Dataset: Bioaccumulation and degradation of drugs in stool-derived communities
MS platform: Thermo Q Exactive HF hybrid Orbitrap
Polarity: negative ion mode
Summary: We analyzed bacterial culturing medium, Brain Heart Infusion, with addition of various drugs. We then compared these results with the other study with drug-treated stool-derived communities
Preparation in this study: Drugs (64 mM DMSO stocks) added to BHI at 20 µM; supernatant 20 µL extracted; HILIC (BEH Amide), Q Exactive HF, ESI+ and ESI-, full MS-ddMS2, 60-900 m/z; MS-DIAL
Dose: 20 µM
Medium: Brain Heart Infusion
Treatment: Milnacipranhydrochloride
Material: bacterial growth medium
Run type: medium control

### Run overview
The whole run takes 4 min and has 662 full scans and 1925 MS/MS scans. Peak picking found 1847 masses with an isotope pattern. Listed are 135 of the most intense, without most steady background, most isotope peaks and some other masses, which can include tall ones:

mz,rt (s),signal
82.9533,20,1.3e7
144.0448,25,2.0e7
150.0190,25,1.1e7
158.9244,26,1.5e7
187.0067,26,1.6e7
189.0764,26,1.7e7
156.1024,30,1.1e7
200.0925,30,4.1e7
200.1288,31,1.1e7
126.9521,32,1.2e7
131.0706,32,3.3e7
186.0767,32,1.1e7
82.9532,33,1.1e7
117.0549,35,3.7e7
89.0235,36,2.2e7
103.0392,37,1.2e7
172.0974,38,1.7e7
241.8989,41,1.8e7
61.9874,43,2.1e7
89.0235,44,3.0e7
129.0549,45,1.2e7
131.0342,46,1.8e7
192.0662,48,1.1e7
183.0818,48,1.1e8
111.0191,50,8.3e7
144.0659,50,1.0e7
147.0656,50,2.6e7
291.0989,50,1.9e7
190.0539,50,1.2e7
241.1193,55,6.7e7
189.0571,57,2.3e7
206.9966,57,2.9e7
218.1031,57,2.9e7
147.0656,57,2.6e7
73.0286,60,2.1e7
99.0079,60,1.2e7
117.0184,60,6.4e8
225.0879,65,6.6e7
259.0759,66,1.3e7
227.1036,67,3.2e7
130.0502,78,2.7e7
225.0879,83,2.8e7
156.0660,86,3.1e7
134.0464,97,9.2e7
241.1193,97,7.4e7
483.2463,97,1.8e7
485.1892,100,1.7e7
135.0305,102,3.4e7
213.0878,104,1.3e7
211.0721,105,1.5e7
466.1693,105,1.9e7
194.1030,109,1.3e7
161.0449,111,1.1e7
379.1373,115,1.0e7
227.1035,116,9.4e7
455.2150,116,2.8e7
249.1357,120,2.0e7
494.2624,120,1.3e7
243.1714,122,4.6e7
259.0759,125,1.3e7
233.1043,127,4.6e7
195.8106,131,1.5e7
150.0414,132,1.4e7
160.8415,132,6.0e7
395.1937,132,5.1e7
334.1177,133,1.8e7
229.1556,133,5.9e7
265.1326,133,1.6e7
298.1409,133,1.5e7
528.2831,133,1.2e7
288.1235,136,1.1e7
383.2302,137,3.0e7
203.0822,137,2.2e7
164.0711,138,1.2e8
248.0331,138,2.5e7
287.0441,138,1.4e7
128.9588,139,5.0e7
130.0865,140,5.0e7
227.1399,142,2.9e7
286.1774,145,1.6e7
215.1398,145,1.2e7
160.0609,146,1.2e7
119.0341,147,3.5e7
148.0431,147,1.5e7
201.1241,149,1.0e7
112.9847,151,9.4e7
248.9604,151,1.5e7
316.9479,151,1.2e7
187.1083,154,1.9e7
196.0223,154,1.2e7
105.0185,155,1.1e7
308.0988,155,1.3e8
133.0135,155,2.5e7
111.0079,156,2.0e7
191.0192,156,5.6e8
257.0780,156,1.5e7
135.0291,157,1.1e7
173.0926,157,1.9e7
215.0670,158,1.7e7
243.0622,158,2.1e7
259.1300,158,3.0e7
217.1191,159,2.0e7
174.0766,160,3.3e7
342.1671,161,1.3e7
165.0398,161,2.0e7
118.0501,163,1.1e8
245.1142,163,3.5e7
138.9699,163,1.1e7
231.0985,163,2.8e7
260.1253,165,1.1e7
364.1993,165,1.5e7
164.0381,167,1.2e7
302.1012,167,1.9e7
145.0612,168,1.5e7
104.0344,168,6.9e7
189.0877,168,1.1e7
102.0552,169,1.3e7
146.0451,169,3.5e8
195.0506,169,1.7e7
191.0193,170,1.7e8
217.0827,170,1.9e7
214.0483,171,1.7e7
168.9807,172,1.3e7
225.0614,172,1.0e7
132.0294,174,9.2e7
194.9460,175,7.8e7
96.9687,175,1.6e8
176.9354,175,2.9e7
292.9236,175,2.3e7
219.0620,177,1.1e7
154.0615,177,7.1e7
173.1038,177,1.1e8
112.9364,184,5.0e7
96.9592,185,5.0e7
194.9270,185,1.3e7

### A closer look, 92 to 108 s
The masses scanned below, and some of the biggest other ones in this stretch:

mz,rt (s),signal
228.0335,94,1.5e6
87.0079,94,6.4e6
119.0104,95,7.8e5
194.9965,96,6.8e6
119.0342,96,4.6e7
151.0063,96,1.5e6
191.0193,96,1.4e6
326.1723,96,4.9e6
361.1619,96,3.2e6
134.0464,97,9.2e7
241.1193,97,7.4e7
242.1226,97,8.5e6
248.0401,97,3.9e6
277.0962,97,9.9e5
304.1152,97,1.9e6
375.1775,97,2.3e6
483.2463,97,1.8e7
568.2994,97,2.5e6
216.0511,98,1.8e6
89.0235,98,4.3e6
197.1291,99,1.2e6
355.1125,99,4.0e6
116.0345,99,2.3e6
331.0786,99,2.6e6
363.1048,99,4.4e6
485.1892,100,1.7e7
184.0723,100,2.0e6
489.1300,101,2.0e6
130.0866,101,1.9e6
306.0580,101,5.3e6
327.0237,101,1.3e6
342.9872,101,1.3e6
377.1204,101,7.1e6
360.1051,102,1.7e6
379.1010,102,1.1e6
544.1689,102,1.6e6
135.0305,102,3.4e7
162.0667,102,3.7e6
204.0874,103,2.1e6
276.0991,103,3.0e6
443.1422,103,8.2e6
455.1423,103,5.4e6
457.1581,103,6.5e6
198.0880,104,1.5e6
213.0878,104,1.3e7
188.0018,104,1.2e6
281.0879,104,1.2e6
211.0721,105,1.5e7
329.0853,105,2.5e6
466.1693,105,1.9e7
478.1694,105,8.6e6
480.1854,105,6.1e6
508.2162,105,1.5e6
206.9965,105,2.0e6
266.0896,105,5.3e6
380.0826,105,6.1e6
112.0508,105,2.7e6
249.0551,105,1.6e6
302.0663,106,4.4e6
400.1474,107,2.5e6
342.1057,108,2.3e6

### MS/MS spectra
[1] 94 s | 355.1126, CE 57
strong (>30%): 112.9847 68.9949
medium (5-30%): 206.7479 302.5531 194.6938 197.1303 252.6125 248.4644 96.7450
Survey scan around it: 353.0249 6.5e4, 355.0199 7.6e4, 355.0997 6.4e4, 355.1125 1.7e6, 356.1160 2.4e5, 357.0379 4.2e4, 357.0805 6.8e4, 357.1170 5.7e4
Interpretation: Likely formula C11H18N2O4 ([M+CF3COO]-, ion C13H18F3N2O6-). This ion alone may not settle the call. Estimated probability 0.93.
Peaks:
  112.9847 C2F3O2-
  68.9949 CF3-

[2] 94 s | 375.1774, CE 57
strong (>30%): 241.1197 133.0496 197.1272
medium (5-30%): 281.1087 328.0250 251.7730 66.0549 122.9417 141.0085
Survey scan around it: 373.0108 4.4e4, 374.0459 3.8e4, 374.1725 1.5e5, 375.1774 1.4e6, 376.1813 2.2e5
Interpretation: Tentative formulas, best first: C16H27N2O8-, score 0.17. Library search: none.

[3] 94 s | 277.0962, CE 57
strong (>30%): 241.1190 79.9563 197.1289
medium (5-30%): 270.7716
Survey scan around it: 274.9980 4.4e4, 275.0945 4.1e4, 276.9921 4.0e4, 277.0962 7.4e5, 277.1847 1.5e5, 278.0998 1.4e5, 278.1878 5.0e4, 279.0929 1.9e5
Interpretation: Elutes with scan 1, and together they fit one molecule, C11H18N2O4, as [M+CF3COO]- there and [M+Cl]- here. That would make the ion C11H18ClN2O4-.
Peaks:
  241.1190 C11H17N2O4- loss of HCl
  197.1289 C10H17N2O2- loss of CHClO2

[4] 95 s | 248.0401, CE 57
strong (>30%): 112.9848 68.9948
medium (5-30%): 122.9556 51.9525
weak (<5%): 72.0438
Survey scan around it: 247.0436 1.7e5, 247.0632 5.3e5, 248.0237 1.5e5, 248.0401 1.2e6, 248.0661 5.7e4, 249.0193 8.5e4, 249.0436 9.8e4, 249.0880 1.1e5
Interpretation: Tentatively Adenine, Nc1nc[nH]c2ncnc1-2 (C5H5N5, [M+CF3COO]-). This ion alone may not settle the call. Estimated probability 0.61.
Peaks:
  112.9848 C2F3O2- loss of C5H5N5
  68.9948 CF3- loss of C6H5N5O2

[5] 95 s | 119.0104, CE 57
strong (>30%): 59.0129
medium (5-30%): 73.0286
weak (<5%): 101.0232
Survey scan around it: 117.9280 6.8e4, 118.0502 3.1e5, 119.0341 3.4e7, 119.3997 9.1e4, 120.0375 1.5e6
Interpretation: Best ion formula, uncertain: C2H3N2O4-. This scan alone may not settle the call. The spectrum may be mixed.

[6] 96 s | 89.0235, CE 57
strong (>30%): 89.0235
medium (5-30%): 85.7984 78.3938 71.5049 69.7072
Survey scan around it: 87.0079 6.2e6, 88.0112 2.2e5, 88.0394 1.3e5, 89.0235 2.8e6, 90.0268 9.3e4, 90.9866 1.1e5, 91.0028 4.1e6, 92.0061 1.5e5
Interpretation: Composition C3H5O3-; not identified further. This scan alone may not settle the call.

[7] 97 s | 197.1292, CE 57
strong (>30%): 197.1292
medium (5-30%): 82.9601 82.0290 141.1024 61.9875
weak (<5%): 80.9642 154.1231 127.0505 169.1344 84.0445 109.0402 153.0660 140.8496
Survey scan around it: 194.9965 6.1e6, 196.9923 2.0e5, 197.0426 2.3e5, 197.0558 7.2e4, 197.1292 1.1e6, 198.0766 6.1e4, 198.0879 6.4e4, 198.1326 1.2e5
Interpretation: Composition C10H17N2O2-; not identified further. Estimated probability 0.99.
Peaks:
  197.1292 precursor
  169.1344 C9H17N2O- loss of CO
  154.1231 C9H16NO- loss of HNCO
  153.0660 C7H9N2O2- loss of C3H8
  141.1024 C7H13N2O- loss of C3H4O
  127.0505 C5H7N2O2- loss of C5H10
  109.0402 C5H5N2O- loss of C5H12O
  84.0445 C4H6NO- loss of C6H11NO
  82.0290 C4H4NO- loss of C6H13NO

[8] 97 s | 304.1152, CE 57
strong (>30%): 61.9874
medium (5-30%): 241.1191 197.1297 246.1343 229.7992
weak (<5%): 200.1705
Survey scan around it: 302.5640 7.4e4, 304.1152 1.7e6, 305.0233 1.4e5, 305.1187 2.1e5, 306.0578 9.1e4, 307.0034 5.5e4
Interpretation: Elutes with scan 1, and the two masses fit one molecule, C11H18N2O4, as [M+CF3COO]- there and [M+NO3]- here. That would make the ion C11H18N3O7-.
Peaks:
  197.1297 C10H17N2O2- loss of CHNO5

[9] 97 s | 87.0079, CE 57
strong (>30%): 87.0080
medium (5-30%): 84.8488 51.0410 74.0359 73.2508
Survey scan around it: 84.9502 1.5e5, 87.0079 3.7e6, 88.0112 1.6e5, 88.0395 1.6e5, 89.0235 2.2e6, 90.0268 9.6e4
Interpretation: Composition C3H3O3-; not identified further. Possibly formed in the source.

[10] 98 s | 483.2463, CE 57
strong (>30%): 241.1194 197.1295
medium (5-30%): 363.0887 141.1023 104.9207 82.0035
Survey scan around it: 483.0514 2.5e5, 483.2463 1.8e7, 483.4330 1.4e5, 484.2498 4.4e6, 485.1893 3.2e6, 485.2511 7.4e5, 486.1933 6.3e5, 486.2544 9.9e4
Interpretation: Comes out with scan 1, and together they fit one molecule, C11H18N2O4, as [M+CF3COO]- there and [2M-H]- here. That would make the ion C22H35N4O8-.
Peaks:
  197.1295 C10H17N2O2-
  141.1023 C7H13N2O-

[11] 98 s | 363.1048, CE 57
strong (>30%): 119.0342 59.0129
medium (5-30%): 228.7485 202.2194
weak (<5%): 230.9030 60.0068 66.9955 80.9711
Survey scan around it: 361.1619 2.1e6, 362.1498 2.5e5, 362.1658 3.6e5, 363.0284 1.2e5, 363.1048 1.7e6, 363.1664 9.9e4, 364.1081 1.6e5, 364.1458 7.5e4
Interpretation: Tentative formulas, best first: C11H24O11P-, score 0.53. Assuming C11H24O11P-: assigned ions: 119.0342 C4H7O4-, 59.0129 C2H3O2-. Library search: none.

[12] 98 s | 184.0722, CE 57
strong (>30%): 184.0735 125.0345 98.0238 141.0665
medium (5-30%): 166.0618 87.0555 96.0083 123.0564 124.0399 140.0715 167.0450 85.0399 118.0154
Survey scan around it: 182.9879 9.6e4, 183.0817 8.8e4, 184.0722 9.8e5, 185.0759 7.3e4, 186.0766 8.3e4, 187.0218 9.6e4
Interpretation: Tentatively 2-(5-methyl-3,6-dioxopiperazin-2-yl)acetamide, CC1NC(=O)C(CC(N)=O)NC1=O or a related isomer (C7H11N3O3, [M-H]-). Estimated probability 0.68. Class: Carboxylic acids and derivatives.
Peaks:
  184.0735 precursor
  167.0450 C7H7N2O3- loss of NH3
  166.0618 C7H8N3O2- loss of H2O
  141.0665 C6H9N2O2- loss of HNCO
  125.0345 C5H5N2O2- loss of C2H5NO
  124.0399 C6H6NO2- loss of CH4N2O
  123.0564 C6H7N2O- loss of CH3NO2
  98.0238 C4H4NO2- loss of C3H6N2O
  96.0083 C4H2NO2- loss of C3H8N2O
  87.0555 C3H7N2O- loss of C4H3NO2
  85.0399 C3H5N2O- loss of C4H5NO2

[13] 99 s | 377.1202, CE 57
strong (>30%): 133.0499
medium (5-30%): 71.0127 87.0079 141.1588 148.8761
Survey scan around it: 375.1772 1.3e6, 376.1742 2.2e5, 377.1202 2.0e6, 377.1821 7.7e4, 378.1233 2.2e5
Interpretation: Low-mass fragments fit 87.0079 C3H3O3-, 71.0127 C3H3O2-. Tentative formulas, best first: C14H21N2O10-, score 0.42; C23H18FO4-, score 0.09; C19H21O8-, score 0.09. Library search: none.

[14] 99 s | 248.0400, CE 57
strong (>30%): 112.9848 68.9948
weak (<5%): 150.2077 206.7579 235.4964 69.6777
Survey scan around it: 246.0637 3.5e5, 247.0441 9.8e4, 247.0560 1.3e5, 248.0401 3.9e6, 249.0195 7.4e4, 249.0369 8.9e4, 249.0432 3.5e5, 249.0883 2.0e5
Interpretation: [M+CF3COO]- of C5H5N5, probably Adenine, Nc1nc[nH]c2ncnc1-2. This ion alone may not settle the call. Estimated probability 0.88.
Peaks:
  112.9848 C2F3O2- loss of C5H5N5
  68.9948 CF3- loss of C6H5N5O2

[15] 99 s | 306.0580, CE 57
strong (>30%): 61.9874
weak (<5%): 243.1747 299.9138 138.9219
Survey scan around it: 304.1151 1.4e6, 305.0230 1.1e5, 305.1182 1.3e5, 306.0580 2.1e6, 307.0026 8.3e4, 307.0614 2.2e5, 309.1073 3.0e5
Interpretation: Likely inorganic or metal-containing ion. Estimated probability 0.65.

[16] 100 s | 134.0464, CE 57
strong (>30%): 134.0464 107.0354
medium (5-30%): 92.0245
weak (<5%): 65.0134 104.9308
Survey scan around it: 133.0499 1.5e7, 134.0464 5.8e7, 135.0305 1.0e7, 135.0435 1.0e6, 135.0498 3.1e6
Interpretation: Appears at about the same time as scan 14, and together they fit one molecule, C5H5N5, as [M+CF3COO]- there and [M-H]- here. Tentatively Adenine, Nc1nc[nH]c2ncnc1-2 (C5H5N5, [M-H]-). This scan alone may not settle the call. Estimated probability 0.61.
Peaks:
  134.0464 precursor
  107.0354 C4H3N4- loss of HCN
  92.0245 C4H2N3- loss of CH2N2
  65.0134 C3HN2- loss of C2H3N3
Ranked candidates for C5H5N5 [M-H]-:
  Adenine, Nc1nc[nH]c2ncnc1-2: 61%
  other: 39%

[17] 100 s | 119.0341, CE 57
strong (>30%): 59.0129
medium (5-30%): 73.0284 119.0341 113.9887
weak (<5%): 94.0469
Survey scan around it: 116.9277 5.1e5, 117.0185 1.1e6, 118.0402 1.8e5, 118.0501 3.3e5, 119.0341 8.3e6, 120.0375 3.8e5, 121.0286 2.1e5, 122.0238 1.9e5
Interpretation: Composition C4H7O4-; not identified further. Estimated probability 0.92.
Peaks:
  119.0341 precursor
  73.0284 C3H5O2- loss of CH2O2
  59.0129 C2H3O2- loss of C2H4O2

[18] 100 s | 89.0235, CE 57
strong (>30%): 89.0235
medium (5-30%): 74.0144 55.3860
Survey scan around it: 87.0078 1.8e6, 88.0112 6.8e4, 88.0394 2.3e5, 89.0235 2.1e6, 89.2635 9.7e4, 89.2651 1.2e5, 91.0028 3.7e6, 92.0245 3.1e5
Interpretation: Composition C3H5O3-; not identified further. This scan alone may not settle the call.

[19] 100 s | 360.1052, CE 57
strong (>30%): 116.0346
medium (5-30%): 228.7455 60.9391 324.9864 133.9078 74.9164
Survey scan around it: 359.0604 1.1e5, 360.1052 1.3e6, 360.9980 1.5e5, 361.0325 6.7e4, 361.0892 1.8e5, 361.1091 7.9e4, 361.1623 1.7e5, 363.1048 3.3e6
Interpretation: Low-mass fragments fit 116.0346 C4H6NO3-. Tentative formulas, best first: C13H18N3O9-, score 0.17. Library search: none.

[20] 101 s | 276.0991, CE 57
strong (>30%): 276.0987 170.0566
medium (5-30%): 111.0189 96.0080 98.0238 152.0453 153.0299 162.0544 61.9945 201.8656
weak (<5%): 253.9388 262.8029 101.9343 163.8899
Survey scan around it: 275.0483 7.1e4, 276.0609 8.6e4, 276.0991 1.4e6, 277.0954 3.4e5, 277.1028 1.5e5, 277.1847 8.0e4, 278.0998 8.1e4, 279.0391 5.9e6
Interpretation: Likely formula C13H15N3O4 ([M-H]-, ion C13H14N3O4-). Estimated probability 0.89. Class: Carboxylic acids and derivatives.
Peaks:
  276.0987 precursor
  170.0566 C6H8N3O3- loss of C7H6O
  162.0544 C9H8NO2- loss of C4H6N2O2
  153.0299 C6H5N2O3- loss of C7H9NO
  152.0453 C6H6N3O2- loss of C7H8O2
  111.0189 C4H3N2O2- loss of C9H11NO2
  98.0238 C4H4NO2- loss of C9H10N2O2
  96.0080 C4H2NO2- loss of C9H12N2O2
Ranked candidates for C13H15N3O4 [M-H]-:
  NC(=O)CC1NC(=O)C(Cc2ccc(O)cc2)NC1=O (in silico): 18%
  O=C1CNC(=O)C(Cc2ccc(O)cc2)NC(=O)CN1 (in silico): 3%
  other: 79%

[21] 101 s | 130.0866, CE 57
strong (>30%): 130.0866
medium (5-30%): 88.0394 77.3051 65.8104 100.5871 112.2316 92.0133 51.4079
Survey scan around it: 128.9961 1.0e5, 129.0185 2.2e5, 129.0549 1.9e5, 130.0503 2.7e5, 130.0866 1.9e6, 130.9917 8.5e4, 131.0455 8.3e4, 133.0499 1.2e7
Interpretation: Composition C6H12NO2-; not identified further. This scan alone may not settle the call.

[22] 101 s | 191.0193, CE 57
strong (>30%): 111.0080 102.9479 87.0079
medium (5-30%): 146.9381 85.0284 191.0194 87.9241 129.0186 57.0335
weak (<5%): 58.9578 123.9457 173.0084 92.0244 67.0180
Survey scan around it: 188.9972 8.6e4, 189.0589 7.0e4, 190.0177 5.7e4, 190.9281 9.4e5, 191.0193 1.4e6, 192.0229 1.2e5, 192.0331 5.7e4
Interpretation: Neutral formula C6H8O7 ([M-H]-); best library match Citric acid, SMILES O=C(O)CC(O)(CC(=O)O)C(=O)O.
Peaks:
  191.0194 precursor
  173.0084 C6H5O6- loss of H2O
  129.0186 C5H5O4- loss of CH2O3
  111.0080 C5H3O3- loss of CH4O4
  87.0079 C3H3O3- loss of C3H4O4
  85.0284 C4H5O2- loss of C2H2O5
  57.0335 C3H5O- loss of C3H2O6

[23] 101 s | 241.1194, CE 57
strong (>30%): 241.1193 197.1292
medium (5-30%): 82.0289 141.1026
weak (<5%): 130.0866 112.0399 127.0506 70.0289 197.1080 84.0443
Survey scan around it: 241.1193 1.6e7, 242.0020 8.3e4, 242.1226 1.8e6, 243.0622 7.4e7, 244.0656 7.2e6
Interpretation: Comes out with scan 1, and the two masses fit one molecule, C11H18N2O4, as [M+CF3COO]- there and [M-H]- here. The ion is then C11H17N2O4-.
Peaks:
  241.1193 precursor
  197.1292 C10H17N2O2- loss of CO2
  141.1026 C7H13N2O- loss of C4H4O3
  130.0866 C6H12NO2- loss of C5H5NO2
  127.0506 C5H7N2O2- loss of C6H10O2
  112.0399 C5H6NO2- loss of C6H11NO2
  82.0289 C4H4NO- loss of C7H13NO3
  70.0289 C3H4NO- loss of C8H13NO3
Ranked candidates for C11H18N2O4 [M-H]-:
  Pyroglutamylleucine, CC(C)CC(NC(=O)C1CCC(=O)N1)C(=O)O: 41%
  PyroglutamylIsoleucine, CCC(C)C(NC(=O)C1CCC(=O)N1)C(=O)O: 28%
  2-[(5-oxopyrrolidine-2-carbonyl)amino]hexanoic acid, CCCCC(NC(=O)C1CCC(=O)N1)C(=O)O: 5%
  other: 26%

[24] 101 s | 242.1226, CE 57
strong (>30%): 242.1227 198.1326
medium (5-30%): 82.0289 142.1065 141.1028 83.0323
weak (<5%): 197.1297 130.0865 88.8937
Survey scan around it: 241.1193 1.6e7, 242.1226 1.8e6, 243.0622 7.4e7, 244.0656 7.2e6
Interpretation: Best ion formula, uncertain: C11H17N2O4-. The selected precursor is its M+1 isotope peak.

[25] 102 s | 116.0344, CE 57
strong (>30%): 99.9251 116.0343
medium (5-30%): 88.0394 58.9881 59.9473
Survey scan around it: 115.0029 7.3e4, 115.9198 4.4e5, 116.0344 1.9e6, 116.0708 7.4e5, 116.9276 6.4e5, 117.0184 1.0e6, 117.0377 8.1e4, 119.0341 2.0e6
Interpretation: Composition C4H6NO3-; not identified further. This scan alone may not settle the call.

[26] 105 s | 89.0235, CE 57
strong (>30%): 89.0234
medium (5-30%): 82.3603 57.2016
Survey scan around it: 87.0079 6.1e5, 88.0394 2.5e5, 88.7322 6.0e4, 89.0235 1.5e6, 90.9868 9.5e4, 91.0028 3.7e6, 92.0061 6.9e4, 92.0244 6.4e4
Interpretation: Composition C3H5O3-; not identified further. This scan alone may not settle the call.

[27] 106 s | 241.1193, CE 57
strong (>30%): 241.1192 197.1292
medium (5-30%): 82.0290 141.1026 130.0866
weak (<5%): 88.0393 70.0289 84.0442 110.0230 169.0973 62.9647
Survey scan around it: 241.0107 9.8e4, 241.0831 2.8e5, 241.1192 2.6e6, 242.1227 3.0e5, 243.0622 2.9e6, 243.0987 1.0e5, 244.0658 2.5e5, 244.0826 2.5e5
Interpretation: Appears at about the same time as scan 1, and the two masses fit one molecule, C11H18N2O4, as [M+CF3COO]- there and [M-H]- here. So this ion is probably C11H17N2O4-.
Peaks:
  241.1192 precursor
  197.1292 C10H17N2O2- loss of CO2
  169.0973 C8H13N2O2- loss of C3H4O2
  141.1026 C7H13N2O- loss of C4H4O3
  130.0866 C6H12NO2- loss of C5H5NO2
  110.0230 C5H4NO2- loss of C6H13NO2
  88.0393 C3H6NO2- loss of C8H11NO2
  84.0442 C4H6NO- loss of C7H11NO3
  82.0290 C4H4NO- loss of C7H13NO3
  70.0289 C3H4NO- loss of C8H13NO3

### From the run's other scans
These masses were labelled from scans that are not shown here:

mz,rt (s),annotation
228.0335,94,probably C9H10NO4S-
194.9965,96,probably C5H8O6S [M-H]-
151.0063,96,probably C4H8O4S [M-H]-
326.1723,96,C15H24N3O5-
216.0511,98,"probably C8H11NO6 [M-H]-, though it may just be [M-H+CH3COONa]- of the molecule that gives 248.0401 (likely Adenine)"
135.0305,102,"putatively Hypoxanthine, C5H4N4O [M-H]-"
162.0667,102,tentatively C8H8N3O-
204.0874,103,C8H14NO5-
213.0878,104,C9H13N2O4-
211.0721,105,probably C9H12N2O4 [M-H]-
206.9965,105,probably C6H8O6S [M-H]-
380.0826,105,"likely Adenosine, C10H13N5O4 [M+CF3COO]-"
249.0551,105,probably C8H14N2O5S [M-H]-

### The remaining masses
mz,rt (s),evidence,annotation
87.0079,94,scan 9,probably C3H3O3-
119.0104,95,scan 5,tentatively C2H3N2O4- (the spectrum may be mixed)
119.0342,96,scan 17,C4H7O4-
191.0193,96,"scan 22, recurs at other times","putatively Citric acid, C6H8O7 [M-H]- (perhaps background, or a peak's tail)"
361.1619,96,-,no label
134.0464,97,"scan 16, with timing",probably [M-H]- of the molecule that gives 248.0401 (likely Adenine)
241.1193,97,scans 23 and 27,probably C11H18N2O4 [M-H]-
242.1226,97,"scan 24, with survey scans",probably an isotope peak of 241.1193
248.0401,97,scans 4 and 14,"likely Adenine, C5H5N5 [M+CF3COO]-"
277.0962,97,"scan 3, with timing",probably [M+Cl]- of the molecule that gives 241.1193 (C11H18N2O4)
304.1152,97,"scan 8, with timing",probably [M+NO3]- of the molecule that gives 241.1193 (C11H18N2O4)
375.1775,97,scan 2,no label
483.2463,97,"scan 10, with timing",probably [2M-H]- of the molecule that gives 241.1193 (C11H18N2O4)
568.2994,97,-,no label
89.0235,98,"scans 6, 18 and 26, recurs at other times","probably C3H5O3- (perhaps background, or a peak's tail)"
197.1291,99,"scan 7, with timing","C10H17N2O2-, probably an in-source fragment of the molecule that gives 241.1193 (C11H18N2O4)"
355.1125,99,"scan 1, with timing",probably [M+CF3COO]- of the molecule that gives 241.1193 (C11H18N2O4)
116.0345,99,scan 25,probably C4H6NO3-
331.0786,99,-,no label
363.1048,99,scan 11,no label
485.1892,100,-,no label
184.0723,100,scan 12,"tentatively 2-(5-methyl-3,6-dioxopiperazin-2-yl)acetamide or an isomer, C7H11N3O3 [M-H]-"
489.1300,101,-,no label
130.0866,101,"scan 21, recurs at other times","probably C6H12NO2- (perhaps background, or a peak's tail)"
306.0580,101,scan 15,probably an inorganic or metal-containing ion
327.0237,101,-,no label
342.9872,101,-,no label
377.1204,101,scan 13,no label
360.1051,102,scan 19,no label
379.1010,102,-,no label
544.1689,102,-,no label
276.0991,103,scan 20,probably C13H15N3O4 [M-H]-
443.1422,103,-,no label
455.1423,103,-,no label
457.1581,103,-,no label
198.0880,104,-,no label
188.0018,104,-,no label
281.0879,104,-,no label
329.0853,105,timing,probably [M+NO3]- of the molecule that gives 380.0826 (likely Adenosine)
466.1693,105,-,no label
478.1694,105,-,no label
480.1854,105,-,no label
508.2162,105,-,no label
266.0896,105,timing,probably [M-H]- of the molecule that gives 380.0826 (likely Adenosine)
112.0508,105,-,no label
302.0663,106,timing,probably [M+Cl]- of the molecule that gives 380.0826 (likely Adenosine)
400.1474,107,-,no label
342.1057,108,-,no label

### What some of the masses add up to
- At 97 s, 2 masses probably come from one molecule, likely Adenine (C5H5N5): 248.0401 [M+CF3COO]- and 134.0464 [M-H]-.
- At 97 s, 6 masses probably come from one molecule, C11H18N2O4: 241.1193 [M-H]-, 277.0962 [M+Cl]-, 304.1152 [M+NO3]-, 355.1125 [M+CF3COO]-, 483.2463 [2M-H]- and 197.1291 fragment.
- At 105 s, 4 masses probably come from one molecule, likely Adenosine (C10H13N5O4): 380.0826 [M+CF3COO]-, 266.0896 [M-H]-, 302.0663 [M+Cl]- and 329.0853 [M+NO3]-.